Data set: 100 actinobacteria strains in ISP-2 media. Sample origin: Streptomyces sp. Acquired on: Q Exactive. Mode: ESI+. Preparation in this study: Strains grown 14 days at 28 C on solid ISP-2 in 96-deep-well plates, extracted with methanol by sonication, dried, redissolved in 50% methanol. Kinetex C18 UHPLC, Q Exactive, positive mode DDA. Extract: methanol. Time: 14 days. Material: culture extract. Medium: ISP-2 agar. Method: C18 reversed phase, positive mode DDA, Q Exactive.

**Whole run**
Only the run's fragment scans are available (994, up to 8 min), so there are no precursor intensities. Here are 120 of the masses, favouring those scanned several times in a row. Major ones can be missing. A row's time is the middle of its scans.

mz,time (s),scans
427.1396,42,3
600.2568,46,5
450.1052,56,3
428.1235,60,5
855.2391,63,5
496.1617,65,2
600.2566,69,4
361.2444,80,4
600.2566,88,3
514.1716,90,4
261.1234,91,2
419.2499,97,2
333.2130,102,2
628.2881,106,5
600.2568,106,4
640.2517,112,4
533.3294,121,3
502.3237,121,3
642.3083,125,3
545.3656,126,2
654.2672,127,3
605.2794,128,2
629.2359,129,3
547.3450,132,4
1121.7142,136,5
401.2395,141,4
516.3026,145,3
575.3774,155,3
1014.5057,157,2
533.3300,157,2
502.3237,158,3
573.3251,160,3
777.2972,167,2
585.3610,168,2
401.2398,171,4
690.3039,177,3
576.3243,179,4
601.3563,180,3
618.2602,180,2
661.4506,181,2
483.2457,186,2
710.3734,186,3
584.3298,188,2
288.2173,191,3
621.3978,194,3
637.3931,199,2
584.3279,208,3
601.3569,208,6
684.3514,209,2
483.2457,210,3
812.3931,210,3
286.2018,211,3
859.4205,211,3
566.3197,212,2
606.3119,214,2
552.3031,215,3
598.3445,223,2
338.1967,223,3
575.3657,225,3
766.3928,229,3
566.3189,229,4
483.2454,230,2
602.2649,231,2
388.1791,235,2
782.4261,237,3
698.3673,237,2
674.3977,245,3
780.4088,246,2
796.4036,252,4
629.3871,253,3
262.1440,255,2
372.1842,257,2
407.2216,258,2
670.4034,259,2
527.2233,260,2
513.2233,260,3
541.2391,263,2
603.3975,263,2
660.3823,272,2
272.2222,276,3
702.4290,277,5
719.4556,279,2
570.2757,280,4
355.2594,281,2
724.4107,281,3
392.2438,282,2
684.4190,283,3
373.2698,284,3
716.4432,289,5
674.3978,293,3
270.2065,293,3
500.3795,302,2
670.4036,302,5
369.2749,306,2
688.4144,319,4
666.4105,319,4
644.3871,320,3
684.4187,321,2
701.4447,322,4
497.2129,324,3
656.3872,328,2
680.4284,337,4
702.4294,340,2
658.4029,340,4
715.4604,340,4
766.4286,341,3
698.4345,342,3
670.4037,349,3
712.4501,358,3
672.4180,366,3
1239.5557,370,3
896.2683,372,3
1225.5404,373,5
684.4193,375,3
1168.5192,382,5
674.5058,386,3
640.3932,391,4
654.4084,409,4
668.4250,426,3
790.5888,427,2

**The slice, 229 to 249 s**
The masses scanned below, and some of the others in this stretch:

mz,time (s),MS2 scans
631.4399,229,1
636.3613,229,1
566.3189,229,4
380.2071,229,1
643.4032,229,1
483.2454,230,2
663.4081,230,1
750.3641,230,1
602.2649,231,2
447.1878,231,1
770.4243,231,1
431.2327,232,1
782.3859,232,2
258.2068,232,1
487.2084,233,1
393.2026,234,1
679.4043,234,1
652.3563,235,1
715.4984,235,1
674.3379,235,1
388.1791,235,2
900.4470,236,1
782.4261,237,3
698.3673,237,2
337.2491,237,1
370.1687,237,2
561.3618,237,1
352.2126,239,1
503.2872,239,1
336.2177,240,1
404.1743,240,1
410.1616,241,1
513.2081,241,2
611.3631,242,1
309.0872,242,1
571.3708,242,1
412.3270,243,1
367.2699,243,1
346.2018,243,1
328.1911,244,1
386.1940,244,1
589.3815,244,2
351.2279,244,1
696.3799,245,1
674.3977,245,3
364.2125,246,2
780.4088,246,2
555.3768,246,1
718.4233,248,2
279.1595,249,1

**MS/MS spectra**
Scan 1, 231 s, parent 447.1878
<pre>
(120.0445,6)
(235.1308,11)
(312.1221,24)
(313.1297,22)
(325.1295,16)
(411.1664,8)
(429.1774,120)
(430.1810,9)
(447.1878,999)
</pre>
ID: Mass differences fit H2O to 429.1774. Formula candidates: C21H27N4O7+ 0.80. If right, neutral C21H26N4O7, [M+H]+. Assuming C21H27N4O7+: fragments: 429.1774 C21H25N4O6+, 411.1664 C21H23N4O5+, 313.1297 C16H17N4O3+, 120.0445 C7H6NO+.

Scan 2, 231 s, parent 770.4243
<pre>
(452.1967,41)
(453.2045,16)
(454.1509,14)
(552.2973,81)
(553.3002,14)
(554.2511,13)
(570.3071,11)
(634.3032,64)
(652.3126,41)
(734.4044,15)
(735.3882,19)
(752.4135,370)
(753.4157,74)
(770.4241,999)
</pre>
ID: Ion formula probably C44H61NNaO9+.
Peak assignments:
452.1967 C28H29NaO4+•
453.2045 C28H30NaO4+
552.2973 C32H42NO7+
634.3032 C36H44NO9+
752.4135 C44H59NNaO8+
770.4241 precursor

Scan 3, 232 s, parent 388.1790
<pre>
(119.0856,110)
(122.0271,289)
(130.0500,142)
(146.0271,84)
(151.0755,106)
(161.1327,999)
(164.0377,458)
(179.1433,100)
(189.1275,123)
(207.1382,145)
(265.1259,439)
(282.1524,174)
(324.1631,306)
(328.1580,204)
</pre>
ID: C18H30NO6S+; most likely C18H29NO6S as [M+H]+. No structure assigned. Likely class: Carboxylic acids and derivatives.
Peak assignments:
119.0856 C9H11+
122.0271 C3H8NO2S+
130.0500 C5H8NO3+
146.0271 C5H8NO2S+
151.0755 C9H11O2+
161.1327 C12H17+
164.0377 C5H10NO3S+
179.1433 C12H19O+
189.1275 C13H17O+
207.1382 C13H19O2+
265.1259 C15H21O2S+
282.1524 C15H24NO2S+
324.1631 C17H26NO3S+
328.1580 C16H26NO4S+

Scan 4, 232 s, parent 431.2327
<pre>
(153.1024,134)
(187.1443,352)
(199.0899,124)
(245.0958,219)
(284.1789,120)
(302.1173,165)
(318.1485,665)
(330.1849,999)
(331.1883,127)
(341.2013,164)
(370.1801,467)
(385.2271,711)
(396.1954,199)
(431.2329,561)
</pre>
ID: Mass differences fit H2O + NH3 to 396.1954, CH2O2 to 385.2271. Formula candidates: C27H31N2O3+ 0.88; C19H35N4O5S+ 0.12. If right, neutral C27H30N2O3, [M+H]+. Assuming C27H31N2O3+: fragment formulas: 396.1954 C27H26NO2+, 385.2271 C26H29N2O+, 370.1801 C25H24NO2+, 341.2013 C24H25N2+, 330.1849 C23H24NO+, 318.1485 C21H20NO2+, 302.1173 C20H16NO2+, 245.0958 C18H13O+, 187.1443 C9H19N2O2+, 153.1024 C8H13N2O+.

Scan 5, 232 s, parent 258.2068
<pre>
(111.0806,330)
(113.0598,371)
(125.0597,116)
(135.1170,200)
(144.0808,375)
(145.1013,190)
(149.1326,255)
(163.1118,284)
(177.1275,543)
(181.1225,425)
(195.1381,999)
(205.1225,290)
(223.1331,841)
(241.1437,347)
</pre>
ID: Ion formula C14H28NO3+; adduct and structure open.
Peak assignments:
111.0806 C7H11O+
113.0598 C6H9O2+
125.0597 C7H9O2+
135.1170 C10H15+
145.1013 C11H13+
149.1326 C11H17+
163.1118 C11H15O+
177.1275 C12H17O+
181.1225 C11H17O2+
195.1381 C12H19O2+

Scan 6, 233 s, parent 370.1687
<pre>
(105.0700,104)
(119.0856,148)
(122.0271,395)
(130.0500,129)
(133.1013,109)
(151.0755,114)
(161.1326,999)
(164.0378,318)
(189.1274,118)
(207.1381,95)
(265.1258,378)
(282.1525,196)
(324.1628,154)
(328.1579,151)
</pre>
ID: Appears at about the same time as scan 3, and together they fit one molecule, C18H29NO6S, as [M+H]+ there and [M+H-H2O]+ here. The ion is then C18H28NO5S+.
Peak assignments:
105.0700 C8H9+
119.0856 C9H11+
122.0271 C3H8NO2S+
130.0500 C5H8NO3+
133.1013 C10H13+
151.0755 C9H11O2+
161.1326 C12H17+
164.0378 C5H10NO3S+
189.1274 C13H17O+
207.1381 C13H19O2+
265.1258 C15H21O2S+
282.1525 C15H24NO2S+
324.1628 C17H26NO3S+
328.1579 C16H26NO4S+

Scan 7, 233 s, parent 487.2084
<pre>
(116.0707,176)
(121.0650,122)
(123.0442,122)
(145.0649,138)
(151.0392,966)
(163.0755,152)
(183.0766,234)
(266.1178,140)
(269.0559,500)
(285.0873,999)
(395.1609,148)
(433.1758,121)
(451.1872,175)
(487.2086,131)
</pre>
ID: Mass differences fit 2 H2O to 451.1872, 3 H2O to 433.1758. Small ions: 123.0442 C7H7O2+, 121.0650 C8H9O+, 116.0707 C5H10NO2+. Formula candidates: C25H31N2O8+ 0.46.

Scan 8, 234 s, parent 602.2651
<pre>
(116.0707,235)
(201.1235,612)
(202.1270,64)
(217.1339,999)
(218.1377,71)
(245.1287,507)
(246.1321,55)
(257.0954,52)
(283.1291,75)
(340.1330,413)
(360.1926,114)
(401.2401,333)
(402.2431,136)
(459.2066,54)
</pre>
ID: C29H40N5O7S+; most likely C29H39N5O7S as [M+H]+. No structure assigned.
Peak assignments:
116.0707 C5H10NO2+
217.1339 C13H17N2O+
245.1287 C14H17N2O2+
283.1291 C13H19N2O5+
340.1330 C15H22N3O4S+
360.1926 C19H26N3O4+
401.2401 C18H33N4O6+
459.2066 C23H31N4O4S+
Structure candidates for C29H39N5O7S [M+H]+, most likely first:
CSCCC(NC(=O)C1CCC(=O)N1)C(=O)N1CCCC1C(=O)NC(Cc1ccccc1)C(=O)N1CCCC1C(=O)O (in silico), p=22%
none of these, p=78%

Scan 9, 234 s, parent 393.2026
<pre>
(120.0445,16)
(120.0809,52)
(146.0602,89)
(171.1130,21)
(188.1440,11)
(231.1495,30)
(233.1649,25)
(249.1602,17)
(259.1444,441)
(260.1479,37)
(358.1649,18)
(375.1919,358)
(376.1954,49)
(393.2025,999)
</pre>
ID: C20H29N2O6+; most likely C20H28N2O6 as [M+H]+. No structure assigned. Likely class: Diazanaphthalenes.
Peak assignments:
120.0809 C8H10N+
146.0602 C9H8NO+
171.1130 C8H15N2O2+
231.1495 C14H19N2O+
233.1649 C14H21N2O+
259.1444 C15H19N2O2+
358.1649 C20H24NO5+
375.1919 C20H27N2O5+
393.2025 precursor
Structure candidates for C20H28N2O6 [M+H]+, most likely first:
Hunanamycin A, Cc1cc2c3c(c1C)C(C)(C)CCn3c(=O)c(=O)n2CC(O)C(O)C(O)CO, p=49%
Cc1cc2nc(OCC(O)C(O)C(O)CO)c(=O)n3c2c(c1C)C(C)(C)CC3, p=17%
none of these, p=34%

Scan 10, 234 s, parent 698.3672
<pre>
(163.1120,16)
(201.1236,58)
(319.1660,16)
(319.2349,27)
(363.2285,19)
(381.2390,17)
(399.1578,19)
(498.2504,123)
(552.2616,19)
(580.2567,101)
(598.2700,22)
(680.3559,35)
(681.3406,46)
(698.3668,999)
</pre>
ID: Mass differences fit NH3 to 681.3406, H2O to 680.3559. Small ions: 163.1120 C11H15O+. Formula candidates: C32H57N3NaO10S+ 0.10.

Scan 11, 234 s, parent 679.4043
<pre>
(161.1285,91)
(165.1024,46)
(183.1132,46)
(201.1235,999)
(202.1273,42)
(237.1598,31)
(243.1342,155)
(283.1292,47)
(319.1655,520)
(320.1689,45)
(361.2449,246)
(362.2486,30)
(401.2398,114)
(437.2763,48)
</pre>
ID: C33H55N6O9+; most likely C33H54N6O9 as [M+H]+. No structure assigned.
Peak assignments:
161.1285 C7H17N2O2+
165.1024 C9H13N2O+
183.1132 C9H15N2O2+
243.1342 C11H19N2O4+
283.1292 C13H19N2O5+
319.1655 C17H23N2O4+
361.2449 C16H33N4O5+
401.2398 C18H33N4O6+
Structure candidates for C33H54N6O9 [M+H]+, most likely first:
CC(=O)N(O)CCCCCNC(=O)CCC(=O)N(O)CCCCCNC(=O)CCC(=O)N(O)CCCCCNC(=O)Cc1ccccc1, p=23%
CC(=O)NCCCCCN(O)C(=O)CCC(=O)NCCCCCN(O)C(=O)CCC(=O)NCCCCCN(O)C(=O)Cc1ccccc1 (in silico), p=3%
none of these, p=74%

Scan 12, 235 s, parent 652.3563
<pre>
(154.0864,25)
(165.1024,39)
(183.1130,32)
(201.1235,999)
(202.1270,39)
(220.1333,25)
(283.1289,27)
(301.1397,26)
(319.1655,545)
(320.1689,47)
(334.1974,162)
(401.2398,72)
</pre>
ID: Level 3: related to the [M+H]+ ion of MFO-1, CC(=O)N(O)CCCCCN=C(O)CCC(=O)N(O)CCCCCN=C(O)CCC(=O)N(O)CCCCC(=O)O, with +C6H4 (+76.0313 Da). That gives C31H49N5O10 ([M+H]+). Treat the relationship as a lead only.
Peak assignments:
154.0864 C8H12NO2+
165.1024 C9H13N2O+
183.1130 C9H15N2O2+
220.1333 C13H18NO2+
283.1289 C13H19N2O5+
301.1397 C13H21N2O6+
319.1655 C17H23N2O4+
334.1974 C14H28N3O6+
401.2398 C18H33N4O6+

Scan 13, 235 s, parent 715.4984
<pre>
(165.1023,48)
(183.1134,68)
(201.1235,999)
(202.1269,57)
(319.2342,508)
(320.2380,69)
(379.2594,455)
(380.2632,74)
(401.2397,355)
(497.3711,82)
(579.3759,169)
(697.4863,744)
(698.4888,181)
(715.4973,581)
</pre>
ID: Unassigned.

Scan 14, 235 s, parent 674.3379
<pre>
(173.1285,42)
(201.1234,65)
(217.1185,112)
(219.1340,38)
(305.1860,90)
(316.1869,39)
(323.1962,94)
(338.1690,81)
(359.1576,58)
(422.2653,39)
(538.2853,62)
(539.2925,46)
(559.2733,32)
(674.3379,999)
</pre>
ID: Comes out with scan 12, and the two masses fit one molecule, C31H49N5O10, as [M+H]+ there and [M+Na]+ here. Without that clue: Small ions: 173.1285 C8H17N2O2+.

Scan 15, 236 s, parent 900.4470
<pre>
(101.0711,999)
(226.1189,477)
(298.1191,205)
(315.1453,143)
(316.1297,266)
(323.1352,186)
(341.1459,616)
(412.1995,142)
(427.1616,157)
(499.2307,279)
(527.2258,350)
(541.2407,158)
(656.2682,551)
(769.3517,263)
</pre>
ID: Small ions: 101.0711 C4H9N2O+.

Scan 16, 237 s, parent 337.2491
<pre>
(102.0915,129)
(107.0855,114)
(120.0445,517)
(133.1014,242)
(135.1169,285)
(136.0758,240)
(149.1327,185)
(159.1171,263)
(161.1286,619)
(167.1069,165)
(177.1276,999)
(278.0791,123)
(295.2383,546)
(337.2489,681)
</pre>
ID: Ion formula probably C19H33N2O3+.
Peak assignments:
102.0915 C5H12NO+
107.0855 C8H11+
120.0445 C7H6NO+
133.1014 C10H13+
135.1169 C10H15+
136.0758 C8H10NO+
149.1327 C11H17+
159.1171 C12H15+
161.1286 C7H17N2O2+
167.1069 C10H15O2+
177.1276 C12H17O+
295.2383 C17H31N2O2+
337.2489 precursor

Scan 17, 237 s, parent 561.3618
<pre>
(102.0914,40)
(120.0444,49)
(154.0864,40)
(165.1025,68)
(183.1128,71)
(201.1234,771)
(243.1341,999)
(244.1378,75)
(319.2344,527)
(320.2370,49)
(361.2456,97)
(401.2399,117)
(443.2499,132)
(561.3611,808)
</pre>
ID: C25H48N6O8, seen as [M+H]+. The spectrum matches deferoxamine, CC(=O)N(O)CCCCCNC(=O)CCC(=O)N(O)CCCCCNC(=O)CCC(=O)N(O)CCCCCN (MSI level 2).
Peak assignments:
102.0914 C5H12NO+
154.0864 C8H12NO2+
165.1025 C9H13N2O+
183.1128 C9H15N2O2+
243.1341 C11H19N2O4+
319.2344 C14H31N4O4+
361.2456 C16H33N4O5+
401.2399 C18H33N4O6+
443.2499 C20H35N4O7+
561.3611 precursor

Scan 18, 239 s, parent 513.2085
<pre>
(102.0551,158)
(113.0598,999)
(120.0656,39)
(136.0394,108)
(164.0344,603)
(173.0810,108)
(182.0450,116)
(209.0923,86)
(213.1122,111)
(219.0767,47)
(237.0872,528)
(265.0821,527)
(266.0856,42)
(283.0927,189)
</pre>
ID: Small ions: 173.0810 C8H13O4+, 113.0598 C6H9O2+, 102.0551 C4H8NO2+. Formula candidates: C23H33N2O11+ 0.41.

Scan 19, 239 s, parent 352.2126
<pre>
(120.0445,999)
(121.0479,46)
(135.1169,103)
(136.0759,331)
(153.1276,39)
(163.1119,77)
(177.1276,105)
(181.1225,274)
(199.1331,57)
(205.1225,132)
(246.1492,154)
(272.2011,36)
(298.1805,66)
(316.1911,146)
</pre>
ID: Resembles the [M+H]+ spectrum of 9-(4-Aminophenyl)-3,7-dihydroxy-2,4,6-trimethyl-9-oxo-nonanoic acid (CC(CC(C)C(O)C(C)C(=O)O)C(O)CC(=O)c1ccc(N)cc1, m/z 338.1962); the precursor differs by +CH2. Ion C19H30NO5+, neutral C19H29NO5. Probably one more CH2 (methylated form or homolog); the site is not known.
Peak assignments:
120.0445 C7H6NO+
135.1169 C10H15+
136.0759 C8H10NO+
153.1276 C10H17O+
163.1119 C11H15O+
177.1276 C12H17O+
181.1225 C11H17O2+
199.1331 C11H19O3+
205.1225 C13H17O2+
246.1492 C15H20NO2+
272.2011 C18H26NO+
298.1805 C19H24NO2+
316.1911 C19H26NO3+

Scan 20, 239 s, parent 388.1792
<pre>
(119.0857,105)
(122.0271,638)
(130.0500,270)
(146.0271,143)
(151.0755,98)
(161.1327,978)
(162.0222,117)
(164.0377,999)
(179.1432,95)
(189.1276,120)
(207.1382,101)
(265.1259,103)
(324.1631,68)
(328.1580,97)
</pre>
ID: C18H30NO6S+; most likely C18H29NO6S as [M+H]+. No structure assigned. Likely class: Carboxylic acids and derivatives.
Peak assignments:
119.0857 C9H11+
122.0271 C3H8NO2S+
130.0500 C5H8NO3+
146.0271 C5H8NO2S+
151.0755 C9H11O2+
161.1327 C12H17+
162.0222 C5H8NO3S+
164.0377 C5H10NO3S+
179.1432 C12H19O+
189.1276 C13H17O+
207.1382 C13H19O2+
265.1259 C15H21O2S+
324.1631 C17H26NO3S+
328.1580 C16H26NO4S+

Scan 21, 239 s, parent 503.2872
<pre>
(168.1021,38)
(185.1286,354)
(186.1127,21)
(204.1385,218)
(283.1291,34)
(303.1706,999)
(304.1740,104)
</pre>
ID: Formula candidates: C26H39N4O6+ 0.12.

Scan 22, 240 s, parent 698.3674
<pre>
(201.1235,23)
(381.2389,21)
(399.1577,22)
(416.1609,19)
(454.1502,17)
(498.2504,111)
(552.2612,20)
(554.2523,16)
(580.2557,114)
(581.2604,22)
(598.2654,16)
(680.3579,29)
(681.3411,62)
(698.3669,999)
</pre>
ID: Precursor ion composition C35H49FN7O7+; no structure assigned.
Peak assignments:
554.2523 C27H33FN7O5+
580.2557 C30H35FN5O6+
598.2654 C30H37FN5O7+
680.3579 C35H47FN7O6+
681.3411 C35H46FN6O7+
698.3669 precursor

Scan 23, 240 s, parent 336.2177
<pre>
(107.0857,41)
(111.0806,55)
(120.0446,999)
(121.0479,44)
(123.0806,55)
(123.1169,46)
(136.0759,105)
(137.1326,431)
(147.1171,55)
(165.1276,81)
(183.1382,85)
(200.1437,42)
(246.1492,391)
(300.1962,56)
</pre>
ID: Level 3: related to the [M+H]+ ion of 9-(4-Aminophenyl)-3,7-dihydroxy-2,4,6-trimethyl-9-oxo-nonanoic acid, CC(CC(C)C(O)C(C)C(=O)O)C(O)CC(=O)c1ccc(N)cc1, with +CH2 -O (-1.9793 Da). That gives C19H29NO4 ([M+H]+). The link is tentative.
Peak assignments:
107.0857 C8H11+
111.0806 C7H11O+
120.0446 C7H6NO+
123.0806 C8H11O+
123.1169 C9H15+
136.0759 C8H10NO+
137.1326 C10H17+
147.1171 C11H15+
165.1276 C11H17O+
183.1382 C11H19O2+
200.1437 C14H18N+
246.1492 C15H20NO2+
300.1962 C19H26NO2+

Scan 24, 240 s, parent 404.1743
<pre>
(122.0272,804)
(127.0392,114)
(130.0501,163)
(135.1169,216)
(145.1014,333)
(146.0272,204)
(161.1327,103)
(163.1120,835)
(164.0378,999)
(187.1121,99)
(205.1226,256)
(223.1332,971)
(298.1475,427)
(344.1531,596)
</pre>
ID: C18H30NO7S+; most likely C18H29NO7S as [M+H]+. No structure assigned. Likely class: Carboxylic acids and derivatives.
Peak assignments:
122.0272 C3H8NO2S+
127.0392 C6H7O3+
130.0501 C5H8NO3+
135.1169 C10H15+
145.1014 C11H13+
146.0272 C5H8NO2S+
161.1327 C12H17+
163.1120 C11H15O+
164.0378 C5H10NO3S+
187.1121 C13H15O+
205.1226 C13H17O2+
223.1332 C13H19O3+
298.1475 C15H24NO3S+
344.1531 C16H26NO5S+

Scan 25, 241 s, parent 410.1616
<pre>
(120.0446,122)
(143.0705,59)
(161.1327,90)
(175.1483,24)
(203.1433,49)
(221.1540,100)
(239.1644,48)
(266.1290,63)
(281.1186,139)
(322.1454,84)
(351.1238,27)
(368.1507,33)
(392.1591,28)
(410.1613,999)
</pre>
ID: C18H29NNaO6S+; most likely C18H29NO6S as [M+Na]+. No structure assigned. Likely class: Carboxylic acids and derivatives. This ion alone may not settle the call.
Peak assignments:
120.0446 C7H6NO+
143.0705 C7H11O3+
161.1327 C12H17+
175.1483 C13H19+
203.1433 C14H19O+
221.1540 C14H21O2+
239.1644 C14H23O3+
281.1186 C13H22NaO3S+
322.1454 C15H25NNaO3S+
351.1238 C16H24NaO5S+
368.1507 C16H27NNaO5S+
410.1613 precursor

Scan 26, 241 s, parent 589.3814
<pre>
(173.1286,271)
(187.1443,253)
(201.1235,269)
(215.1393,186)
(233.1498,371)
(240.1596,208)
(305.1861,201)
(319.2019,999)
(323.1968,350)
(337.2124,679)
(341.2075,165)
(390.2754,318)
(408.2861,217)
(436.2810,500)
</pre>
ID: Small ions: 173.1286 C8H17N2O2+. Formula candidates: C28H53N4O9+ 0.34.

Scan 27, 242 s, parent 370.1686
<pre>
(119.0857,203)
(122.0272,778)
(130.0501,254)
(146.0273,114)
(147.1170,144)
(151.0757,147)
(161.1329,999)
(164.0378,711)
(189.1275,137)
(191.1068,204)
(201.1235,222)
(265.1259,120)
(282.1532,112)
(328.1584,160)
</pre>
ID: Appears at about the same time as scan 3, and the two masses fit one molecule, C18H29NO6S, as [M+H]+ there and [M+H-H2O]+ here. That would make the ion C18H28NO5S+.
Peak assignments:
119.0857 C9H11+
122.0272 C3H8NO2S+
130.0501 C5H8NO3+
146.0273 C5H8NO2S+
147.1170 C11H15+
151.0757 C9H11O2+
161.1329 C12H17+
164.0378 C5H10NO3S+
189.1275 C13H17O+
191.1068 C12H15O2+
265.1259 C15H21O2S+
282.1532 C15H24NO2S+
328.1584 C16H26NO4S+

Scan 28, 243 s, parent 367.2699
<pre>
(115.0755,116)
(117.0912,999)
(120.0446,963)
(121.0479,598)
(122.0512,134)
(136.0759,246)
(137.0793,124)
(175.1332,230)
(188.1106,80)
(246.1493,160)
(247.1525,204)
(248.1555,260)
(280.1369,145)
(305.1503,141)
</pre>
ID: Small ions: 136.0759 C8H10NO+, 117.0912 C6H13O2+, 115.0755 C6H11O2+.

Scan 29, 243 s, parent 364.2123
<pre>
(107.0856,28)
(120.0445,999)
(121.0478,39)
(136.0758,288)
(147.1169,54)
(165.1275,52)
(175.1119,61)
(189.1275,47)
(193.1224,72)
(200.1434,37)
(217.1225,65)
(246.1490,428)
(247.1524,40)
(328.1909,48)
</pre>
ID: Tentatively CC(C=CC(=O)O)C(O)C(C)CC(C)C(O)CC(=O)c1ccc(N)cc1 (C20H29NO5, [M+H]+). Likely class: Fatty Acyls.
Peak assignments:
120.0445 C7H6NO+
136.0758 C8H10NO+
147.1169 C11H15+
165.1275 C11H17O+
175.1119 C12H15O+
189.1275 C13H17O+
193.1224 C12H17O2+
217.1225 C14H17O2+
246.1490 C15H20NO2+
328.1909 C20H26NO3+
Structure candidates for C20H29NO5 [M+H]+, most likely first:
CC(C=CC(=O)O)C(O)C(C)CC(C)C(O)CC(=O)c1ccc(N)cc1, p=68%
none of these, p=32%

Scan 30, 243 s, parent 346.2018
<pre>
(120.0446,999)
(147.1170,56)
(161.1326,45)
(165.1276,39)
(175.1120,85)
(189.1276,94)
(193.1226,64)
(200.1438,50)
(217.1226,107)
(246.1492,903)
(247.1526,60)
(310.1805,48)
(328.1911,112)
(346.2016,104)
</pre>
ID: Appears at about the same time as scan 29, and together they fit one molecule, C20H29NO5, as [M+H]+ there and [M+H-H2O]+ here. The ion is then C20H28NO4+.
Peak assignments:
120.0446 C7H6NO+
147.1170 C11H15+
161.1326 C12H17+
175.1120 C12H15O+
189.1276 C13H17O+
193.1226 C12H17O2+
200.1438 C14H18N+
217.1226 C14H17O2+
246.1492 C15H20NO2+
310.1805 C20H24NO2+
328.1911 C20H26NO3+
346.2016 precursor

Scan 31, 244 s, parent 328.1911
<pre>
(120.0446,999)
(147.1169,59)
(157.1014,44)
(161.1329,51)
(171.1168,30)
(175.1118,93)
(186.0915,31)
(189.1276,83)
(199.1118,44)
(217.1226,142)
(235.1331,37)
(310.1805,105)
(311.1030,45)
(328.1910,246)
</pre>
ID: Comes out with scan 29, and the two masses fit one molecule, C20H29NO5, as [M+H]+ there and [M+H-2H2O]+ here. That would make the ion C20H26NO3+.
Peak assignments:
120.0446 C7H6NO+
147.1169 C11H15+
157.1014 C12H13+
161.1329 C12H17+
175.1118 C12H15O+
189.1276 C13H17O+
199.1118 C14H15O+
217.1226 C14H17O2+
310.1805 C20H24NO2+
328.1910 precursor

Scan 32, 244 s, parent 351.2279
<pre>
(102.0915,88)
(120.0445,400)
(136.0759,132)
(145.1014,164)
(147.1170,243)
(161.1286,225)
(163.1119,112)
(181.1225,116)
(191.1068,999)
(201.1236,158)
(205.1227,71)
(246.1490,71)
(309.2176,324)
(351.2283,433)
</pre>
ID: Ion formula probably C19H31N2O4+.
Peak assignments:
102.0915 C5H12NO+
120.0445 C7H6NO+
136.0759 C8H10NO+
145.1014 C11H13+
147.1170 C11H15+
161.1286 C7H17N2O2+
163.1119 C11H15O+
181.1225 C11H17O2+
191.1068 C12H15O2+
205.1227 C13H17O2+
246.1490 C15H20NO2+
309.2176 C17H29N2O3+
351.2283 precursor

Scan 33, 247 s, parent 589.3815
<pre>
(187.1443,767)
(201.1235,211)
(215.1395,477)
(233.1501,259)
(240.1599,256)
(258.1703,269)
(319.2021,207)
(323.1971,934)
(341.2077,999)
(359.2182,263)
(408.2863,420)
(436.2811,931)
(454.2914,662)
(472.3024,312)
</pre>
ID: Formula candidates: C28H53N4O9+ 0.36.

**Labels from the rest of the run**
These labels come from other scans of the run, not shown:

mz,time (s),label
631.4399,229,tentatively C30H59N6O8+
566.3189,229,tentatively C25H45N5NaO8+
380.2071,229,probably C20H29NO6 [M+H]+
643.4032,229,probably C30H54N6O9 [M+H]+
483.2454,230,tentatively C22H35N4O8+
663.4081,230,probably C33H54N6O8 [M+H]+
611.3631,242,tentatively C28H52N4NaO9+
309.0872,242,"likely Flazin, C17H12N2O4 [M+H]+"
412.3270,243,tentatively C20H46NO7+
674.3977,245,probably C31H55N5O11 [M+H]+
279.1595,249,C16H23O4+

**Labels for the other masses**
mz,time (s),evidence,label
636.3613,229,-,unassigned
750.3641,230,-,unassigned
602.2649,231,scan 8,probably C29H39N5O7S [M+H]+
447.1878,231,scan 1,unassigned
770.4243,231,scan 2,tentatively C44H61NNaO9+
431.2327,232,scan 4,unassigned
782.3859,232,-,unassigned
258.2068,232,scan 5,C14H28NO3+
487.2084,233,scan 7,unassigned
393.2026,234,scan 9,probably C20H28N2O6 [M+H]+
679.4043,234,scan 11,probably C33H54N6O9 [M+H]+
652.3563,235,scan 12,probably C31H49N5O10 [M+H]+
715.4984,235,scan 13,unassigned
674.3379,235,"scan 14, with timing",probably [M+Na]+ of the molecule that gives 652.3563 (C31H49N5O10)
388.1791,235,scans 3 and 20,probably C18H29NO6S [M+H]+
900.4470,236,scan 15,unassigned
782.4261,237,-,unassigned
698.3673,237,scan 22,C35H49FN7O7+
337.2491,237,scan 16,tentatively C19H33N2O3+
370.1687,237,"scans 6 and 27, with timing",probably [M+H-H2O]+ of the molecule that gives 388.1791 (C18H29NO6S)
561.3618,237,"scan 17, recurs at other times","putatively deferoxamine, C25H48N6O8 [M+H]+ (perhaps background, or a peak's tail)"
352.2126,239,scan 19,probably C19H29NO5 [M+H]+
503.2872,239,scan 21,unassigned
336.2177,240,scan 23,probably C19H29NO4 [M+H]+
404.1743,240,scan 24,probably C18H29NO7S [M+H]+
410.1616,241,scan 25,probably C18H29NO6S [M+Na]+
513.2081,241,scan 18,unassigned
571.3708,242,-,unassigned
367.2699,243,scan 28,unassigned
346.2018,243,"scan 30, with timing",probably [M+H-H2O]+ of the molecule that gives 364.2125 (C20H29NO5)
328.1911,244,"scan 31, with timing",probably [M+H-2H2O]+ of the molecule that gives 364.2125 (C20H29NO5)
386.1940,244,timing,probably [M+Na]+ of the molecule that gives 364.2125 (C20H29NO5)
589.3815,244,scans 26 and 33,unassigned
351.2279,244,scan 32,tentatively C19H31N2O4+
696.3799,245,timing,probably [M+Na]+ of the molecule that gives 674.3977 (C31H55N5O11)
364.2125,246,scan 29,"tentatively CC(C=CC(=O)O)C(O)C(C)CC(C)C(O)CC(=O)c1ccc(N)cc1, C20H29NO5 [M+H]+"
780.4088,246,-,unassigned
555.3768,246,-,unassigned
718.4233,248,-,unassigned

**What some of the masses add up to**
- At 235 s, 2 masses probably come from one molecule, C31H49N5O10: 652.3563 [M+H]+ and 674.3379 [M+Na]+.
- At 235 s, 2 masses probably come from one molecule, C18H29NO6S: 388.1791 [M+H]+ and 370.1687 [M+H-H2O]+.
- At 245 s, 2 masses probably come from one molecule, C31H55N5O11: 674.3977 [M+H]+ and 696.3799 [M+Na]+.
- At 246 s, 4 masses probably come from one molecule, tentatively CC(C=CC(=O)O)C(O)C(C)CC(C)C(O)CC(=O)c1ccc(N)cc1 (C20H29NO5): 364.2125 [M+H]+, 386.1940 [M+Na]+, 346.2018 [M+H-H2O]+ and 328.1911 [M+H-2H2O]+.